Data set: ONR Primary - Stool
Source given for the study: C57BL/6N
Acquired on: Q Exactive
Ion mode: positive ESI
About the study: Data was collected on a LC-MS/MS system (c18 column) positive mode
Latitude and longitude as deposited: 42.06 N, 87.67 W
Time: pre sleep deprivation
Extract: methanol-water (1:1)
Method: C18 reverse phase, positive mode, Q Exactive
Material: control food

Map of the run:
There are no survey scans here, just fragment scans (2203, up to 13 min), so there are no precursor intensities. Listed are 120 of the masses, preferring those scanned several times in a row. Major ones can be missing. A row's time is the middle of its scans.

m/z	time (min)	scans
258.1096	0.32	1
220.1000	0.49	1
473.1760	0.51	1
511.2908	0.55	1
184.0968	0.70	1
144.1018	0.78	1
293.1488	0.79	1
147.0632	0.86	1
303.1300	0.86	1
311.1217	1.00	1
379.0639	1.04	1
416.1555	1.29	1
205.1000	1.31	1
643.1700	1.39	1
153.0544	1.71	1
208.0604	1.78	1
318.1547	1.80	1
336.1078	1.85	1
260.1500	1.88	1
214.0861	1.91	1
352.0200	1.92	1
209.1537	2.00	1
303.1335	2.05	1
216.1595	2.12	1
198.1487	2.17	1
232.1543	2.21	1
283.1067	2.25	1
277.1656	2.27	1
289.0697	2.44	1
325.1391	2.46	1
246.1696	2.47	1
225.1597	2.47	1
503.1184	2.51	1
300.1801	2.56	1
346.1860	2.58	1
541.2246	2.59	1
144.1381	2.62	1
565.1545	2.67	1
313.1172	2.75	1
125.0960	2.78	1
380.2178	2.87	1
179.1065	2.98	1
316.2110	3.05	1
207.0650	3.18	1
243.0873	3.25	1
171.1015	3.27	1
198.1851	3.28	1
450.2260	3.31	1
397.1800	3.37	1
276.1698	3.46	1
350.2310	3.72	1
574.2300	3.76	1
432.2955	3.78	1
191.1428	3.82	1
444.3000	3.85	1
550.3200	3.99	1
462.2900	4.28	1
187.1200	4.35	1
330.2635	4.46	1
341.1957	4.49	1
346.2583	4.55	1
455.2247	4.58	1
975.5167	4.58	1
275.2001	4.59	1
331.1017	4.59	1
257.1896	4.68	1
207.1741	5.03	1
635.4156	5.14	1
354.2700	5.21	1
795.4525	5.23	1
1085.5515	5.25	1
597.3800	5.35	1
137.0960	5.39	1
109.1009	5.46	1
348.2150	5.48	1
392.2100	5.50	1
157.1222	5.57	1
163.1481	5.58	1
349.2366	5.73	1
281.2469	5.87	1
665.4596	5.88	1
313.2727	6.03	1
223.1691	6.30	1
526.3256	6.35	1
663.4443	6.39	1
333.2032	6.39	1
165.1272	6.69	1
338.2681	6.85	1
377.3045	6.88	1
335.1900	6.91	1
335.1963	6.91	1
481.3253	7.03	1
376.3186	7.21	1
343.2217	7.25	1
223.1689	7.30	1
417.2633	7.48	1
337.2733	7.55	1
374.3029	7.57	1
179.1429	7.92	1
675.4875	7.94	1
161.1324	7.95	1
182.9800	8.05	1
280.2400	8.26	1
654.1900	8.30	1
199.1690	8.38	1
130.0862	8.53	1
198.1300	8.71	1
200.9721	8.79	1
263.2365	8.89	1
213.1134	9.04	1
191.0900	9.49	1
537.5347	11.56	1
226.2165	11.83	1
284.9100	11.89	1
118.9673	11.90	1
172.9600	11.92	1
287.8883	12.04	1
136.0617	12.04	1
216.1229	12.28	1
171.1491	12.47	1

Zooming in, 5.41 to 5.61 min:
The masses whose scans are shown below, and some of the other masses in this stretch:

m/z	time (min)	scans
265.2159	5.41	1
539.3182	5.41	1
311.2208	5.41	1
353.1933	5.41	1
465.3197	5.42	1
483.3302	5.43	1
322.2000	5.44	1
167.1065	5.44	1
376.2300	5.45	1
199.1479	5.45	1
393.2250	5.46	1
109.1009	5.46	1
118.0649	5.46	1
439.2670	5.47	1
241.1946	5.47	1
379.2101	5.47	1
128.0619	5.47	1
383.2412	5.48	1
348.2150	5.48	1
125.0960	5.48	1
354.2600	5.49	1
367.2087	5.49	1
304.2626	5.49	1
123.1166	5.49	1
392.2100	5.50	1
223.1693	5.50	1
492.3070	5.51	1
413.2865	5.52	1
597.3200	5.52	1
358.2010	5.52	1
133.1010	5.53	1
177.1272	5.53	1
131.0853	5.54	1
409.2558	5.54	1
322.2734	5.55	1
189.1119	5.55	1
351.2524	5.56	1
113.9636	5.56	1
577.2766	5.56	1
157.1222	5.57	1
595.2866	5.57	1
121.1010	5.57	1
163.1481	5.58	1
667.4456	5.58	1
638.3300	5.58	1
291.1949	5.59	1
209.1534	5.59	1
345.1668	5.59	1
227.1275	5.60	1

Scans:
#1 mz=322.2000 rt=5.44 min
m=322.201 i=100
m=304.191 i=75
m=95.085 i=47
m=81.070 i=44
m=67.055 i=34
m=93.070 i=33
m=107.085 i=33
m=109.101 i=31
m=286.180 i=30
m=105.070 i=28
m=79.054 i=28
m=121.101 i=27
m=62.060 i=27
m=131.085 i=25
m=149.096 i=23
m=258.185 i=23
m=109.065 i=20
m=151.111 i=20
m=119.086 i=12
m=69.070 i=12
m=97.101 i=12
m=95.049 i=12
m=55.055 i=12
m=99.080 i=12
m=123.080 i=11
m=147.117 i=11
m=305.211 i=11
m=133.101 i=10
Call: The ion is C18H28NO4+.
Peak formulas, by exact mass:
  55.055 = C4H7+
  62.060 = C2H8NO+
  67.055 = C5H7+
  69.070 = C5H9+
  79.054 = C6H7+
  81.070 = C6H9+
  93.070 = C7H9+
  95.049 = C6H7O+
  95.085 = C7H11+
  97.101 = C7H13+
  99.080 = C6H11O+
  105.070 = C8H9+
  107.085 = C8H11+
  109.065 = C7H9O+
  109.101 = C8H13+
  119.086 = C9H11+
  121.101 = C9H13+
  123.080 = C8H11O+ (loss of C10H17NO3)
  131.085 = C10H11+ (loss of C8H17NO4)
  133.101 = C10H13+ (loss of C8H15NO4)
  147.117 = C11H15+ (loss of C7H13NO4)
  149.096 = C10H13O+ (loss of C8H15NO3)
  151.111 = C10H15O+ (loss of C8H13NO3)
  258.185 = C17H24NO+ (loss of CH2O2 + H2O)
  286.180 = C18H24NO2+ (loss of 2 H2O)
  304.191 = C18H26NO3+ (loss of H2O)
  322.201 = C18H28NO4+ precursor

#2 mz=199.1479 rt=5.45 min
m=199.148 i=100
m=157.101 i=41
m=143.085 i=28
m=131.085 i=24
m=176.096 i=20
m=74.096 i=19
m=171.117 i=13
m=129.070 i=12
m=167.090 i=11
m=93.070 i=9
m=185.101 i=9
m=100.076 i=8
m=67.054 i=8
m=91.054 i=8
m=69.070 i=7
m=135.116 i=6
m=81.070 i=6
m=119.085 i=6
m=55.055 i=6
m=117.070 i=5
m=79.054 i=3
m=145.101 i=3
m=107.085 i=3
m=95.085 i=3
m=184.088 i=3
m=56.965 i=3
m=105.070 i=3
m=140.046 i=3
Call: The ion is C15H19+.
Peak formulas, by exact mass:
  55.055 = C4H7+ (loss of C11H12)
  67.054 = C5H7+ (loss of C10H12)
  69.070 = C5H9+ (loss of C10H10)
  79.054 = C6H7+ (loss of C9H12)
  81.070 = C6H9+ (loss of C9H10)
  91.054 = C7H7+ (loss of C8H12)
  93.070 = C7H9+ (loss of C8H10)
  95.085 = C7H11+ (loss of C8H8)
  105.070 = C8H9+ (loss of C7H10)
  107.085 = C8H11+ (loss of C7H8)
  117.070 = C9H9+ (loss of C6H10)
  119.085 = C9H11+ (loss of C6H8)
  129.070 = C10H9+ (loss of C5H10)
  131.085 = C10H11+ (loss of C5H8)
  135.116 = C10H15+ (loss of C5H4)
  143.085 = C11H11+ (loss of C4H8)
  145.101 = C11H13+ (loss of C4H6)
  157.101 = C12H13+ (loss of C3H6)
  171.117 = C13H15+ (loss of C2H4)
  199.148 = C15H19+ precursor

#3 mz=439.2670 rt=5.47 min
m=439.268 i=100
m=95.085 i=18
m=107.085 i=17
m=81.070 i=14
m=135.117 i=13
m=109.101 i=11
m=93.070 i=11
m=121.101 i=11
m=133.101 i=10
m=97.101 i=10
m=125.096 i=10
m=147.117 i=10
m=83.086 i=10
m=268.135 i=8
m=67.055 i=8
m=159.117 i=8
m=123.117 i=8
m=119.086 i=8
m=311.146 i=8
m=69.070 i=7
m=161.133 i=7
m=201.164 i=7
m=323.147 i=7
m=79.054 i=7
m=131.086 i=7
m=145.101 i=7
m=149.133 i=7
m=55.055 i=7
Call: Fragments with one fitting formula: 161.133 C12H17+, 159.117 C12H15+, 149.133 C11H17+, 147.117 C11H15+, 145.101 C11H13+, 135.117 C10H15+, 133.101 C10H13+, 131.086 C10H11+, 125.096 C8H13O+, 123.117 C9H15+, 121.101 C9H13+, 119.086 C9H11+, 109.101 C8H13+, 107.085 C8H11+, 97.101 C7H13+, 95.085 C7H11+, 93.070 C7H9+, 83.086 C6H11+, 81.070 C6H9+, 79.054 C6H7+, 69.070 C5H9+, 67.055 C5H7+, 55.055 C4H7+. Candidate ion formulas, none certain: C24H39O7+, score 0.12; C22H40NaO7+, score 0.09.

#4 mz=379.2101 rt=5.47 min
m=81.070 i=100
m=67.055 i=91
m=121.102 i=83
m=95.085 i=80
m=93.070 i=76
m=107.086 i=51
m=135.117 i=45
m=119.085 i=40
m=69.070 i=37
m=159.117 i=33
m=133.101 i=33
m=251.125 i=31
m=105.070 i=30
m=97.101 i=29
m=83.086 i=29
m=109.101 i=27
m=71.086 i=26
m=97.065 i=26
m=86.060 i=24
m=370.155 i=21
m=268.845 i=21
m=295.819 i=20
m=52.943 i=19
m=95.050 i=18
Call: Fragments with one fitting formula: 159.117 C12H15+, 135.117 C10H15+, 133.101 C10H13+, 121.102 C9H13+, 119.085 C9H11+, 109.101 C8H13+, 107.086 C8H11+, 105.070 C8H9+, 97.101 C7H13+, 97.065 C6H9O+, 95.085 C7H11+, 95.050 C6H7O+, 93.070 C7H9+, 86.060 C4H8NO+, 83.086 C6H11+, 81.070 C6H9+, 71.086 C5H11+, 69.070 C5H9+, 67.055 C5H7+.

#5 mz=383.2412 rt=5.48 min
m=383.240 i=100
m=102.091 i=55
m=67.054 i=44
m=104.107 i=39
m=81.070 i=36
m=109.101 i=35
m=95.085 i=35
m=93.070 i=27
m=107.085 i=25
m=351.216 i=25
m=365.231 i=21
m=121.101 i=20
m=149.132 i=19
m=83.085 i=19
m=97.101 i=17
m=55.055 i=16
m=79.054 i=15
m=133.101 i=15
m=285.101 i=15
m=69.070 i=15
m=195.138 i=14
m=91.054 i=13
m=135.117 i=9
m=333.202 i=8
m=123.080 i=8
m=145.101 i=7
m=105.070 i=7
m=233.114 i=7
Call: Losses from the precursor: H2O to 365.231, CH4O to 351.216. Fragments with one fitting formula: 149.132 C11H17+, 145.101 C11H13+, 135.117 C10H15+, 133.101 C10H13+, 123.080 C8H11O+, 121.101 C9H13+, 109.101 C8H13+, 107.085 C8H11+, 105.070 C8H9+, 104.107 C5H14NO+, 102.091 C5H12NO+, 97.101 C7H13+, 95.085 C7H11+, 93.070 C7H9+, 91.054 C7H7+, 83.085 C6H11+, 81.070 C6H9+, 79.054 C6H7+, 69.070 C5H9+, 67.054 C5H7+, 55.055 C4H7+. Commonly read as 104.107 (choline), 91.054 (benzyl or tropylium), though other structures fit. Candidate ion formulas, none certain: C20H32N4NaO2+, score 0.12.

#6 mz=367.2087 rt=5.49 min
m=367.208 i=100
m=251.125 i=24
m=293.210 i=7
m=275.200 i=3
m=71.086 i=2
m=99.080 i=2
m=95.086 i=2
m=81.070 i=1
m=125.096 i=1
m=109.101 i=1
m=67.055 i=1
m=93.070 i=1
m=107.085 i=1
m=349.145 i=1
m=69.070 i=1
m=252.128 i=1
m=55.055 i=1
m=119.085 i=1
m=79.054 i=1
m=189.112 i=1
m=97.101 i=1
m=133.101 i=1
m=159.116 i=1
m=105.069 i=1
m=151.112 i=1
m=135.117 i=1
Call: Tentative composition C18H32NaO6+.
Peak formulas, by exact mass:
  67.055 = C5H7+
  71.086 = C5H11+
  81.070 = C6H9+
  93.070 = C7H9+
  95.086 = C7H11+
  99.080 = C6H11O+
  109.101 = C8H13+
  125.096 = C8H13O+
  251.125 = C12H20NaO4+ (loss of C6H12O2)
  275.200 = C18H27O2+
  293.210 = C18H29O3+
  367.208 = C18H32NaO6+ precursor

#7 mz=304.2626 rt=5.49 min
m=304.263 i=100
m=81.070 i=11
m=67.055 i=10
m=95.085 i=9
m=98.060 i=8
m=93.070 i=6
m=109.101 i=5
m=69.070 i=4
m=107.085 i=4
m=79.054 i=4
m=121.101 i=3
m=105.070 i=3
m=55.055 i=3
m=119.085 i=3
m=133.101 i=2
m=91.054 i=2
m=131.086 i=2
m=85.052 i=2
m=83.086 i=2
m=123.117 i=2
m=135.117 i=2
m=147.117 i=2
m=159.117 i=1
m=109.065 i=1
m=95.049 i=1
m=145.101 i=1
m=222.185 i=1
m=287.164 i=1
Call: Tentative composition C20H34NO+.
Structure candidates for C20H33NO [M+H]+, most likely first:
  CCC=CCC=CCC=CCCCCCCCC1=NCCO1 (in silico): 0.12
  none of these: 0.88
Peak formulas, by exact mass:
  55.055 = C4H7+
  67.055 = C5H7+
  69.070 = C5H9+
  79.054 = C6H7+
  81.070 = C6H9+
  83.086 = C6H11+
  91.054 = C7H7+
  93.070 = C7H9+
  95.049 = C6H7O+
  95.085 = C7H11+
  98.060 = C5H8NO+
  105.070 = C8H9+ (loss of C12H25NO)
  107.085 = C8H11+ (loss of C12H23NO)
  109.065 = C7H9O+ (loss of C13H25N)
  109.101 = C8H13+ (loss of C12H21NO)
  119.085 = C9H11+ (loss of C11H23NO)
  121.101 = C9H13+ (loss of C11H21NO)
  123.117 = C9H15+ (loss of C11H19NO)
  131.086 = C10H11+ (loss of C10H23NO)
  133.101 = C10H13+ (loss of C10H21NO)
  135.117 = C10H15+ (loss of C10H19NO)
  145.101 = C11H13+ (loss of C9H21NO)
  147.117 = C11H15+ (loss of C9H19NO)
  159.117 = C12H15+ (loss of C8H19NO)
  222.185 = C14H24NO+ (loss of C6H10)
  304.263 = C20H34NO+ precursor

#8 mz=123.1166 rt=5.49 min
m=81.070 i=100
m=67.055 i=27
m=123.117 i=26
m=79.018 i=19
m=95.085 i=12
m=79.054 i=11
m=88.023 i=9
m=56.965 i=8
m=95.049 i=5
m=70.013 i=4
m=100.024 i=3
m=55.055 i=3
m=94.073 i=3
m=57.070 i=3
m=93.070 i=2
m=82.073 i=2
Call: The ion is C9H15+.
Peak formulas, by exact mass:
  67.055 = C5H7+ (loss of C4H8)
  79.054 = C6H7+ (loss of C3H8)
  81.070 = C6H9+ (loss of C3H6)
  95.085 = C7H11+ (loss of C2H4)
  123.117 = C9H15+ precursor

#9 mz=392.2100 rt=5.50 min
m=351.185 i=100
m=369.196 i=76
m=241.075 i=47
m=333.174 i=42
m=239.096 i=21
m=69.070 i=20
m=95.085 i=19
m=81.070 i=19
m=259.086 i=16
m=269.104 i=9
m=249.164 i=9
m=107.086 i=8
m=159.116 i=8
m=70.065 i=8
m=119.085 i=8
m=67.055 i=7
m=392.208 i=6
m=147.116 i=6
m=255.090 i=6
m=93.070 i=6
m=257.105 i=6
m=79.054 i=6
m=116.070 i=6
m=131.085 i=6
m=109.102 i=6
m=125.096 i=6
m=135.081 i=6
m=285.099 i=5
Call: Fragments with one fitting formula: 135.081 C9H11O+, 131.085 C10H11+, 125.096 C8H13O+, 119.085 C9H11+, 116.070 C5H10NO2+, 109.102 C8H13+, 107.086 C8H11+, 95.085 C7H11+, 93.070 C7H9+, 81.070 C6H9+, 79.054 C6H7+, 70.065 C4H8N+, 69.070 C5H9+, 67.055 C5H7+.

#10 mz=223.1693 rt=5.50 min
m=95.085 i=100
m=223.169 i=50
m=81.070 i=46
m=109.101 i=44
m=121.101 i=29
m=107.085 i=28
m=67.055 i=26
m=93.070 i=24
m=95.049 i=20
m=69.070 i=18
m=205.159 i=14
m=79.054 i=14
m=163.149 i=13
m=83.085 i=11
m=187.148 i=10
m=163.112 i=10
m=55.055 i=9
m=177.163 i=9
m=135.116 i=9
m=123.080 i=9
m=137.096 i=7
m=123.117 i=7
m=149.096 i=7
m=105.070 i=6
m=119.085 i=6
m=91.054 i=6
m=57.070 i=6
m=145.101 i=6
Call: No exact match. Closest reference: b-Caryophyllene oxide, C=C1CCC2OC2(C)CCC2C1CC2(C)C ([M+H]+ 221.1900), shifted by +1.9793 (+O -CH2). Likely C14H22O2, observed as [M+H]+. The link is tentative.
Peak formulas, by exact mass:
  55.055 = C4H7+ (loss of C10H16O2)
  57.070 = C4H9+ (loss of C10H14O2)
  67.055 = C5H7+ (loss of C9H16O2)
  69.070 = C5H9+ (loss of C9H14O2)
  79.054 = C6H7+ (loss of C8H16O2)
  81.070 = C6H9+ (loss of C8H14O2)
  83.085 = C6H11+ (loss of C8H12O2)
  91.054 = C7H7+ (loss of C7H16O2)
  93.070 = C7H9+ (loss of C7H14O2)
  95.049 = C6H7O+ (loss of C8H16O)
  95.085 = C7H11+ (loss of C7H12O2)
  105.070 = C8H9+ (loss of C6H14O2)
  107.085 = C8H11+ (loss of C6H12O2)
  109.101 = C8H13+ (loss of C6H10O2)
  119.085 = C9H11+ (loss of C5H12O2)
  121.101 = C9H13+ (loss of C5H10O2)
  123.080 = C8H11O+ (loss of C6H12O)
  123.117 = C9H15+ (loss of C5H8O2)
  135.116 = C10H15+ (loss of C4H8O2)
  137.096 = C9H13O+ (loss of C5H10O)
  145.101 = C11H13+
  149.096 = C10H13O+ (loss of C4H10O)
  163.112 = C11H15O+ (loss of C3H8O)
  163.149 = C12H19+ (loss of C2H4O2)
  177.163 = C13H21+ (loss of CH2O2)
  205.159 = C14H21O+ (loss of H2O)
  223.169 = C14H23O2+ precursor

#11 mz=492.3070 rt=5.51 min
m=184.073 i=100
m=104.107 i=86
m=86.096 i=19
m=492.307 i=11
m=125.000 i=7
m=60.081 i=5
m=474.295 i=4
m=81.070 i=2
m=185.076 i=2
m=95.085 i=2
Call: Level 3: LPC 16:2 | C24H46NO7P | [M+H]+.
Peak formulas, by exact mass:
  60.081 = C3H10N+
  86.096 = C5H12N+
  104.107 = C5H14NO+
  125.000 = C2H6O4P+
  184.073 = C5H15NO4P+
  492.307 = C24H47NO7P+ precursor

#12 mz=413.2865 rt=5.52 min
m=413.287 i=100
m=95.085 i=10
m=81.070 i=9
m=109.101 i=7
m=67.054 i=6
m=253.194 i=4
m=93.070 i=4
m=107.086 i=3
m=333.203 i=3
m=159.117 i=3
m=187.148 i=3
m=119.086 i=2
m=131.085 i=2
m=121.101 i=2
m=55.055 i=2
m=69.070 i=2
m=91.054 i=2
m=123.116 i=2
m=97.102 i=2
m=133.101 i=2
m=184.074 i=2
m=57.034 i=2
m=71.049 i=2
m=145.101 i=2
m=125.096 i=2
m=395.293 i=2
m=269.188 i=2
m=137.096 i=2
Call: Fragments with one fitting formula: 159.117 C12H15+, 145.101 C11H13+, 137.096 C9H13O+, 133.101 C10H13+, 131.085 C10H11+, 125.096 C8H13O+, 123.116 C9H15+, 121.101 C9H13+, 119.086 C9H11+, 109.101 C8H13+, 107.086 C8H11+, 97.102 C7H13+, 95.085 C7H11+, 93.070 C7H9+, 91.054 C7H7+, 81.070 C6H9+, 71.049 C4H7O+, 69.070 C5H9+, 67.054 C5H7+, 57.034 C3H5O+, 55.055 C4H7+. Commonly read as 91.054 (benzyl or tropylium), though other structures fit. Candidate ion formulas, none certain: C27H41OS+, score 0.10; C21H42NaO6+, score 0.08.

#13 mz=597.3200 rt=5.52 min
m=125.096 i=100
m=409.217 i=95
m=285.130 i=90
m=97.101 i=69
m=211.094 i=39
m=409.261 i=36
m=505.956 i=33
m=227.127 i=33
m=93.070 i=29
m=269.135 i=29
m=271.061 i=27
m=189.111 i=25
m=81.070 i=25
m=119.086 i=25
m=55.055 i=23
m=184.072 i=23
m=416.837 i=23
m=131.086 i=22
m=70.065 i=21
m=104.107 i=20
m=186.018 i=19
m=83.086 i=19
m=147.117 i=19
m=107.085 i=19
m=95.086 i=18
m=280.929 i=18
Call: Fragments with one fitting formula: 147.117 C11H15+, 131.086 C10H11+, 125.096 C8H13O+, 119.086 C9H11+, 107.085 C8H11+, 104.107 C5H14NO+, 97.101 C7H13+, 95.086 C7H11+, 93.070 C7H9+, 83.086 C6H11+, 81.070 C6H9+, 70.065 C4H8N+, 55.055 C4H7+. Commonly read as 104.107 (choline), 70.065 (proline immonium), though other structures fit.

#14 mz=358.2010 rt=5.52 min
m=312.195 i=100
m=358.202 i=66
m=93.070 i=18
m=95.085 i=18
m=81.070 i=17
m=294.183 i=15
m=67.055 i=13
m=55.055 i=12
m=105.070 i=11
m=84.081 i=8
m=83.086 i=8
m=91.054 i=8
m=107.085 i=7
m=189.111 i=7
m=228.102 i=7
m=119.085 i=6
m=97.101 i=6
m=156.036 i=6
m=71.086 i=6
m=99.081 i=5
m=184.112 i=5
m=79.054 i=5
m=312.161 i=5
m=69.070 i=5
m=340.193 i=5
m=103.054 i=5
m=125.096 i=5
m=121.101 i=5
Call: The ion is C21H28NO4+.
Peak formulas, by exact mass:
  55.055 = C4H7+
  67.055 = C5H7+
  69.070 = C5H9+
  71.086 = C5H11+
  79.054 = C6H7+
  81.070 = C6H9+
  83.086 = C6H11+
  84.081 = C5H10N+
  91.054 = C7H7+
  93.070 = C7H9+
  95.085 = C7H11+
  97.101 = C7H13+
  99.081 = C6H11O+
  103.054 = C8H7+
  105.070 = C8H9+
  107.085 = C8H11+
  119.085 = C9H11+
  121.101 = C9H13+
  125.096 = C8H13O+
  184.112 = C13H14N+ (loss of C8H14O4)
  189.111 = C9H17O4+ (loss of C12H11N)
  228.102 = C14H14NO2+ (loss of C7H14O2)
  294.183 = C17H26O4+•
  312.195 = C20H26NO2+ (loss of CH2O2)
  358.202 = C21H28NO4+ precursor

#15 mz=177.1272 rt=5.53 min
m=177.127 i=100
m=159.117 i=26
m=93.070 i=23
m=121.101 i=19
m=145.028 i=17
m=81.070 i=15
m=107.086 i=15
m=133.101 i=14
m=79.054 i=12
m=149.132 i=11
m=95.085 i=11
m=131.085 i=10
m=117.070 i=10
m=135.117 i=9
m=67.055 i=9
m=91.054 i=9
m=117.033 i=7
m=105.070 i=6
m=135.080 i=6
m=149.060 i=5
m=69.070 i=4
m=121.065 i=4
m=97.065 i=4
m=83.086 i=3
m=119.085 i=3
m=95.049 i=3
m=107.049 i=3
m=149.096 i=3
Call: The ion is C12H17O+.
Peak formulas, by exact mass:
  67.055 = C5H7+ (loss of C7H10O)
  69.070 = C5H9+ (loss of C7H8O)
  79.054 = C6H7+ (loss of C6H10O)
  81.070 = C6H9+ (loss of C6H8O)
  83.086 = C6H11+ (loss of C6H6O)
  91.054 = C7H7+ (loss of C5H10O)
  93.070 = C7H9+ (loss of C5H8O)
  95.049 = C6H7O+ (loss of C6H10)
  95.085 = C7H11+ (loss of C5H6O)
  97.065 = C6H9O+ (loss of C6H8)
  105.070 = C8H9+ (loss of C4H8O)
  107.049 = C7H7O+ (loss of C5H10)
  107.086 = C8H11+ (loss of C4H6O)
  117.070 = C9H9+ (loss of C3H8O)
  119.085 = C9H11+ (loss of C3H6O)
  121.065 = C8H9O+ (loss of C4H8)
  121.101 = C9H13+ (loss of C3H4O)
  131.085 = C10H11+ (loss of C2H6O)
  133.101 = C10H13+ (loss of C2H4O)
  135.080 = C9H11O+ (loss of C3H6)
  135.117 = C10H15+ (loss of C2H2O)
  149.096 = C10H13O+ (loss of C2H4)
  149.132 = C11H17+ (loss of CO)
  159.117 = C12H15+ (loss of H2O)
  177.127 = C12H17O+ precursor

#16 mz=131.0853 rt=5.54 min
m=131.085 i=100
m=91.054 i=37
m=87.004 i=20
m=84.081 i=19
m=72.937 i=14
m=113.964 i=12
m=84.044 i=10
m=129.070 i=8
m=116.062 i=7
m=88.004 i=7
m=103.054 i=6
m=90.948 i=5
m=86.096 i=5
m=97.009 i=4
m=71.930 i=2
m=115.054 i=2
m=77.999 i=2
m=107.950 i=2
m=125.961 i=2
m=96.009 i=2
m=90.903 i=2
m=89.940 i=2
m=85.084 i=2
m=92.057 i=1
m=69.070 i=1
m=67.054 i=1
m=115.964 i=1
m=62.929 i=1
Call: Losses from the precursor: C2H4 to 103.054. Fragments with one fitting formula: 129.070 C10H9+, 115.054 C9H7+, 103.054 C8H7+, 91.054 C7H7+. Commonly read as 91.054 (benzyl or tropylium), though other structures fit.

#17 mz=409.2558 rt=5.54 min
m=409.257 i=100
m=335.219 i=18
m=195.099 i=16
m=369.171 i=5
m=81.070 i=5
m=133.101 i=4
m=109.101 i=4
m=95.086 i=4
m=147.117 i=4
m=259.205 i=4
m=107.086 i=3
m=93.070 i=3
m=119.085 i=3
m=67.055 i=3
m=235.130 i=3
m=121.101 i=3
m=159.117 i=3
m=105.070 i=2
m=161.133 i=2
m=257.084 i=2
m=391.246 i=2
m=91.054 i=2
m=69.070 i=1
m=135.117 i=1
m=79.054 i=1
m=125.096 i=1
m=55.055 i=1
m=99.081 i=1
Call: Likely formula C21H38O6 ([M+Na]+, ion C21H38NaO6+).
Peak formulas, by exact mass:
  55.055 = C4H7+
  67.055 = C5H7+
  69.070 = C5H9+
  79.054 = C6H7+
  81.070 = C6H9+
  91.054 = C7H7+
  93.070 = C7H9+
  95.086 = C7H11+
  99.081 = C6H11O+
  105.070 = C8H9+
  107.086 = C8H11+
  109.101 = C8H13+
  119.085 = C9H11+
  121.101 = C9H13+
  125.096 = C8H13O+
  133.101 = C10H13+
  135.117 = C10H15+
  147.117 = C11H15+
  159.117 = C12H15+
  161.133 = C12H17+
  195.099 = C9H16NaO3+
  235.130 = C12H20NaO3+ (loss of C9H18O3)
  259.205 = C18H27O+
  335.219 = C18H32NaO4+ (loss of C3H6O2)
  391.246 = C21H36NaO5+ (loss of H2O)
  409.257 = C21H38NaO6+ precursor

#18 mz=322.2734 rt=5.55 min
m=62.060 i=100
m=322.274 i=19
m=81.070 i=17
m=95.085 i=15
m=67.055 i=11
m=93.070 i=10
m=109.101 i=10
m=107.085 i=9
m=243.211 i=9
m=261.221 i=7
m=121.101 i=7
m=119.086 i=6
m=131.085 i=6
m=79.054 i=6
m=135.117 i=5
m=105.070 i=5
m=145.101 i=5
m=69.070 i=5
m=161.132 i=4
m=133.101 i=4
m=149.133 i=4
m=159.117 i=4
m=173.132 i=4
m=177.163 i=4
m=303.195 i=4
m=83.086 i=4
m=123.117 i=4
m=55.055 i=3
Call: A weak lead: NAE 18:3, C20H35NO2, [M+H]+.
Peak formulas, by exact mass:
  62.060 = C2H8NO+
  67.055 = C5H7+
  69.070 = C5H9+
  79.054 = C6H7+
  81.070 = C6H9+
  93.070 = C7H9+
  95.085 = C7H11+
  105.070 = C8H9+
  107.085 = C8H11+
  109.101 = C8H13+
  119.086 = C9H11+
  121.101 = C9H13+
  131.085 = C10H11+
  133.101 = C10H13+ (loss of C10H23NO2)
  135.117 = C10H15+ (loss of C10H21NO2)
  145.101 = C11H13+
  149.133 = C11H17+ (loss of C9H19NO2)
  159.117 = C12H15+
  161.132 = C12H17+ (loss of C8H19NO2)
  243.211 = C18H27+
  261.221 = C18H29O+ (loss of C2H7NO)
  322.274 = C20H36NO2+ precursor

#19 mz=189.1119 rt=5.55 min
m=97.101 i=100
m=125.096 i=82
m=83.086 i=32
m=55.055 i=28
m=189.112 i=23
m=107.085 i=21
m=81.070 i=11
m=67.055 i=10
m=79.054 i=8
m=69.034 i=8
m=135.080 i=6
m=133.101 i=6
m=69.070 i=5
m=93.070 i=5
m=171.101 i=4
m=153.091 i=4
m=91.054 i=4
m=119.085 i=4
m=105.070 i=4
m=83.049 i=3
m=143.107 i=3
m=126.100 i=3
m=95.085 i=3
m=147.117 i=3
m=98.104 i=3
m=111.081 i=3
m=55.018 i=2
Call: The ion is C9H17O4+. Class: Fatty Acyls.
Peak formulas, by exact mass:
  55.055 = C4H7+ (loss of C5H10O4)
  67.055 = C5H7+ (loss of C4H10O4)
  69.034 = C4H5O+ (loss of C5H12O3)
  69.070 = C5H9+ (loss of C4H8O4)
  79.054 = C6H7+
  81.070 = C6H9+ (loss of C3H8O4)
  83.086 = C6H11+ (loss of C3H6O4)
  93.070 = C7H9+
  97.101 = C7H13+ (loss of C2H4O4)
  107.085 = C8H11+
  125.096 = C8H13O+ (loss of CH2O2 + H2O)
  135.080 = C9H11O+ (loss of 3 H2O)
  171.101 = C9H15O3+ (loss of H2O)
  189.112 = C9H17O4+ precursor

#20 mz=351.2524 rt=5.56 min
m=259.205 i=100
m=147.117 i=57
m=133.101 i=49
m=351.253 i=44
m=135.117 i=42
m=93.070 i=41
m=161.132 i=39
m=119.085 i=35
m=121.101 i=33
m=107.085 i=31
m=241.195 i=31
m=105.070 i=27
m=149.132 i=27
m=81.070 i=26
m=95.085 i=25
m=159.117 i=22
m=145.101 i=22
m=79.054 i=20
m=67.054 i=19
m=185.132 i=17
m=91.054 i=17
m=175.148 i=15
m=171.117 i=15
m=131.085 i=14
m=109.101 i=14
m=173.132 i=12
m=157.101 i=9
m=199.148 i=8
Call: Appears at about the same time as scan 17, and the two masses fit one molecule, C21H38O6, as [M+Na]+ there and [M+H-2H2O]+ here. That would make the ion C21H35O4+.
Peak formulas, by exact mass:
  67.054 = C5H7+
  79.054 = C6H7+
  81.070 = C6H9+
  91.054 = C7H7+
  93.070 = C7H9+
  95.085 = C7H11+
  105.070 = C8H9+
  107.085 = C8H11+
  109.101 = C8H13+
  119.085 = C9H11+
  121.101 = C9H13+
  131.085 = C10H11+
  133.101 = C10H13+
  135.117 = C10H15+
  145.101 = C11H13+
  147.117 = C11H15+
  149.132 = C11H17+
  157.101 = C12H13+
  159.117 = C12H15+ (loss of C9H20O4)
  161.132 = C12H17+ (loss of C9H18O4)
  171.117 = C13H15+
  173.132 = C13H17+ (loss of C8H18O4)
  175.148 = C13H19+ (loss of C8H16O4)
  185.132 = C14H17+
  241.195 = C18H25+
  259.205 = C18H27O+ (loss of C3H8O3)
  351.253 = C21H35O4+ precursor

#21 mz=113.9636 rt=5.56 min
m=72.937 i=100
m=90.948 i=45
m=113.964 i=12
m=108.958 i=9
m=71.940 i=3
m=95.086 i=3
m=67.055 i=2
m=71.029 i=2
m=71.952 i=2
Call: Reads as iron adduct ion (FeC2H4NO+).

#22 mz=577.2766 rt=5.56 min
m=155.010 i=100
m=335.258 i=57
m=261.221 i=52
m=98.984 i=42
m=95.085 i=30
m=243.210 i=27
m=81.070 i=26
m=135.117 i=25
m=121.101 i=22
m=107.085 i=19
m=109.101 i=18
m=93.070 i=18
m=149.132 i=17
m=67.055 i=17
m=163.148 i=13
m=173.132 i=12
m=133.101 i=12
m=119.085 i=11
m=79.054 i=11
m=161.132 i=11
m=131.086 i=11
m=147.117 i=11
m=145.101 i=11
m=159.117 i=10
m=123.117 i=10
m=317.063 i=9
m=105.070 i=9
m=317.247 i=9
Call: Tentative composition C27H46O11P+.
Peak formulas, by exact mass:
  67.055 = C5H7+
  79.054 = C6H7+
  81.070 = C6H9+
  93.070 = C7H9+
  95.085 = C7H11+
  98.984 = H4O4P+
  105.070 = C8H9+
  107.085 = C8H11+
  109.101 = C8H13+
  119.085 = C9H11+
  121.101 = C9H13+
  123.117 = C9H15+
  131.086 = C10H11+
  133.101 = C10H13+
  135.117 = C10H15+
  145.101 = C11H13+
  147.117 = C11H15+
  149.132 = C11H17+
  155.010 = C3H8O5P+
  159.117 = C12H15+
  161.132 = C12H17+
  163.148 = C12H19+
  173.132 = C13H17+
  243.210 = C18H27+
  261.221 = C18H29O+
  317.063 = C9H18O10P+
  317.247 = C21H33O2+
  335.258 = C21H35O3+

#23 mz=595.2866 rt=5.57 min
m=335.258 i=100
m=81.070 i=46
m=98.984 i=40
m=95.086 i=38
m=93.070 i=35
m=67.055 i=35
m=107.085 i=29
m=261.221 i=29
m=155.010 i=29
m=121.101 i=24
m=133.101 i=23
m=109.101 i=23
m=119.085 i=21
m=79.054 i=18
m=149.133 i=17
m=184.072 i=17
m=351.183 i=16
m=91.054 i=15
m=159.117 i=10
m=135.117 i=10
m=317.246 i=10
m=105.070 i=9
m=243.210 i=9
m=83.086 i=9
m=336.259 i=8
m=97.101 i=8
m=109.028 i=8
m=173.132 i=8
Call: A weak lead: LPI 18:3, C27H47O12P, [M+H]+.
Peak formulas, by exact mass:
  67.055 = C5H7+
  79.054 = C6H7+
  81.070 = C6H9+
  83.086 = C6H11+
  91.054 = C7H7+
  93.070 = C7H9+
  95.086 = C7H11+
  97.101 = C7H13+
  98.984 = H4O4P+
  105.070 = C8H9+
  107.085 = C8H11+
  109.028 = C6H5O2+
  109.101 = C8H13+
  119.085 = C9H11+
  121.101 = C9H13+
  133.101 = C10H13+
  135.117 = C10H15+
  149.133 = C11H17+
  155.010 = C3H8O5P+
  159.117 = C12H15+
  173.132 = C13H17+
  243.210 = C18H27+
  261.221 = C18H29O+
  317.246 = C21H33O2+
  335.258 = C21H35O3+

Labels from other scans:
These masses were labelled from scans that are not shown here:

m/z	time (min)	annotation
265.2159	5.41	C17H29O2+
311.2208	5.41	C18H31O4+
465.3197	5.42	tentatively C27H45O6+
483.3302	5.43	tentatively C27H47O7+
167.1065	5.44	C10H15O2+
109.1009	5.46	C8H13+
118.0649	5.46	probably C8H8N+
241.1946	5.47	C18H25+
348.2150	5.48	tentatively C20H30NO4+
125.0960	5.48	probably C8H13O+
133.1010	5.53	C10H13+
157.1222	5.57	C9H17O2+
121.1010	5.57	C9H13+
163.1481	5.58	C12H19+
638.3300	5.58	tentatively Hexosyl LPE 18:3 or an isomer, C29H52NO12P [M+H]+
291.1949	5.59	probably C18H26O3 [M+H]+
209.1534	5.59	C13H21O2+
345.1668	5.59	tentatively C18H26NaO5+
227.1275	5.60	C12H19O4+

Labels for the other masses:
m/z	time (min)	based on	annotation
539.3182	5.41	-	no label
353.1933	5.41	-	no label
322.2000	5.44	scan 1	C18H28NO4+
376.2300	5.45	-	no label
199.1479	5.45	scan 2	C15H19+
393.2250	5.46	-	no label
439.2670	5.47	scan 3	no label
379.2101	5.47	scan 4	no label
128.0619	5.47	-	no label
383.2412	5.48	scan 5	no label
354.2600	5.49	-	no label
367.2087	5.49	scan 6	tentatively C18H32NaO6+
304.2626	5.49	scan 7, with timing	probably [M+H-H2O]+ of the molecule that gives 322.2734 (tentatively NAE 18:3)
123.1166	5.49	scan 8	C9H15+
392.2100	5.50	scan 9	no label
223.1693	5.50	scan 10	probably C14H22O2 [M+H]+
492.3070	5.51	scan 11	LPC 16:2, C24H46NO7P [M+H]+
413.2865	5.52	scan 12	no label
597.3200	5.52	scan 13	no label
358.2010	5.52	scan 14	C21H28NO4+
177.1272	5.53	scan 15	C12H17O+
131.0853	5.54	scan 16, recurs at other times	no label (perhaps background, or a peak's tail)
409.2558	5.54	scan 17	probably C21H38O6 [M+Na]+
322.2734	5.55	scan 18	tentatively NAE 18:3, C20H35NO2 [M+H]+
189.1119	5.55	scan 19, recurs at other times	C9H17O4+ (perhaps background, or a peak's tail)
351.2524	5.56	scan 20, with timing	probably [M+H-2H2O]+ of the molecule that gives 409.2558 (C21H38O6)
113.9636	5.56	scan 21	probably an iron adduct ion
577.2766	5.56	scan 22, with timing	probably [M+H-H2O]+ of the molecule that gives 595.2866 (tentatively LPI 18:3)
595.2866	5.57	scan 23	tentatively LPI 18:3, C27H47O12P [M+H]+
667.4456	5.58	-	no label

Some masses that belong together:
- At 5.54 min, 2 masses probably come from one molecule, C21H38O6: 409.2558 [M+Na]+ and 351.2524 [M+H-2H2O]+.
- At 5.55 min, 2 masses probably come from one molecule, tentatively NAE 18:3 (C20H35NO2): 322.2734 [M+H]+ and 304.2626 [M+H-H2O]+.
- At 5.57 min, 2 masses probably come from one molecule, tentatively LPI 18:3 (C27H47O12P): 595.2866 [M+H]+ and 577.2766 [M+H-H2O]+.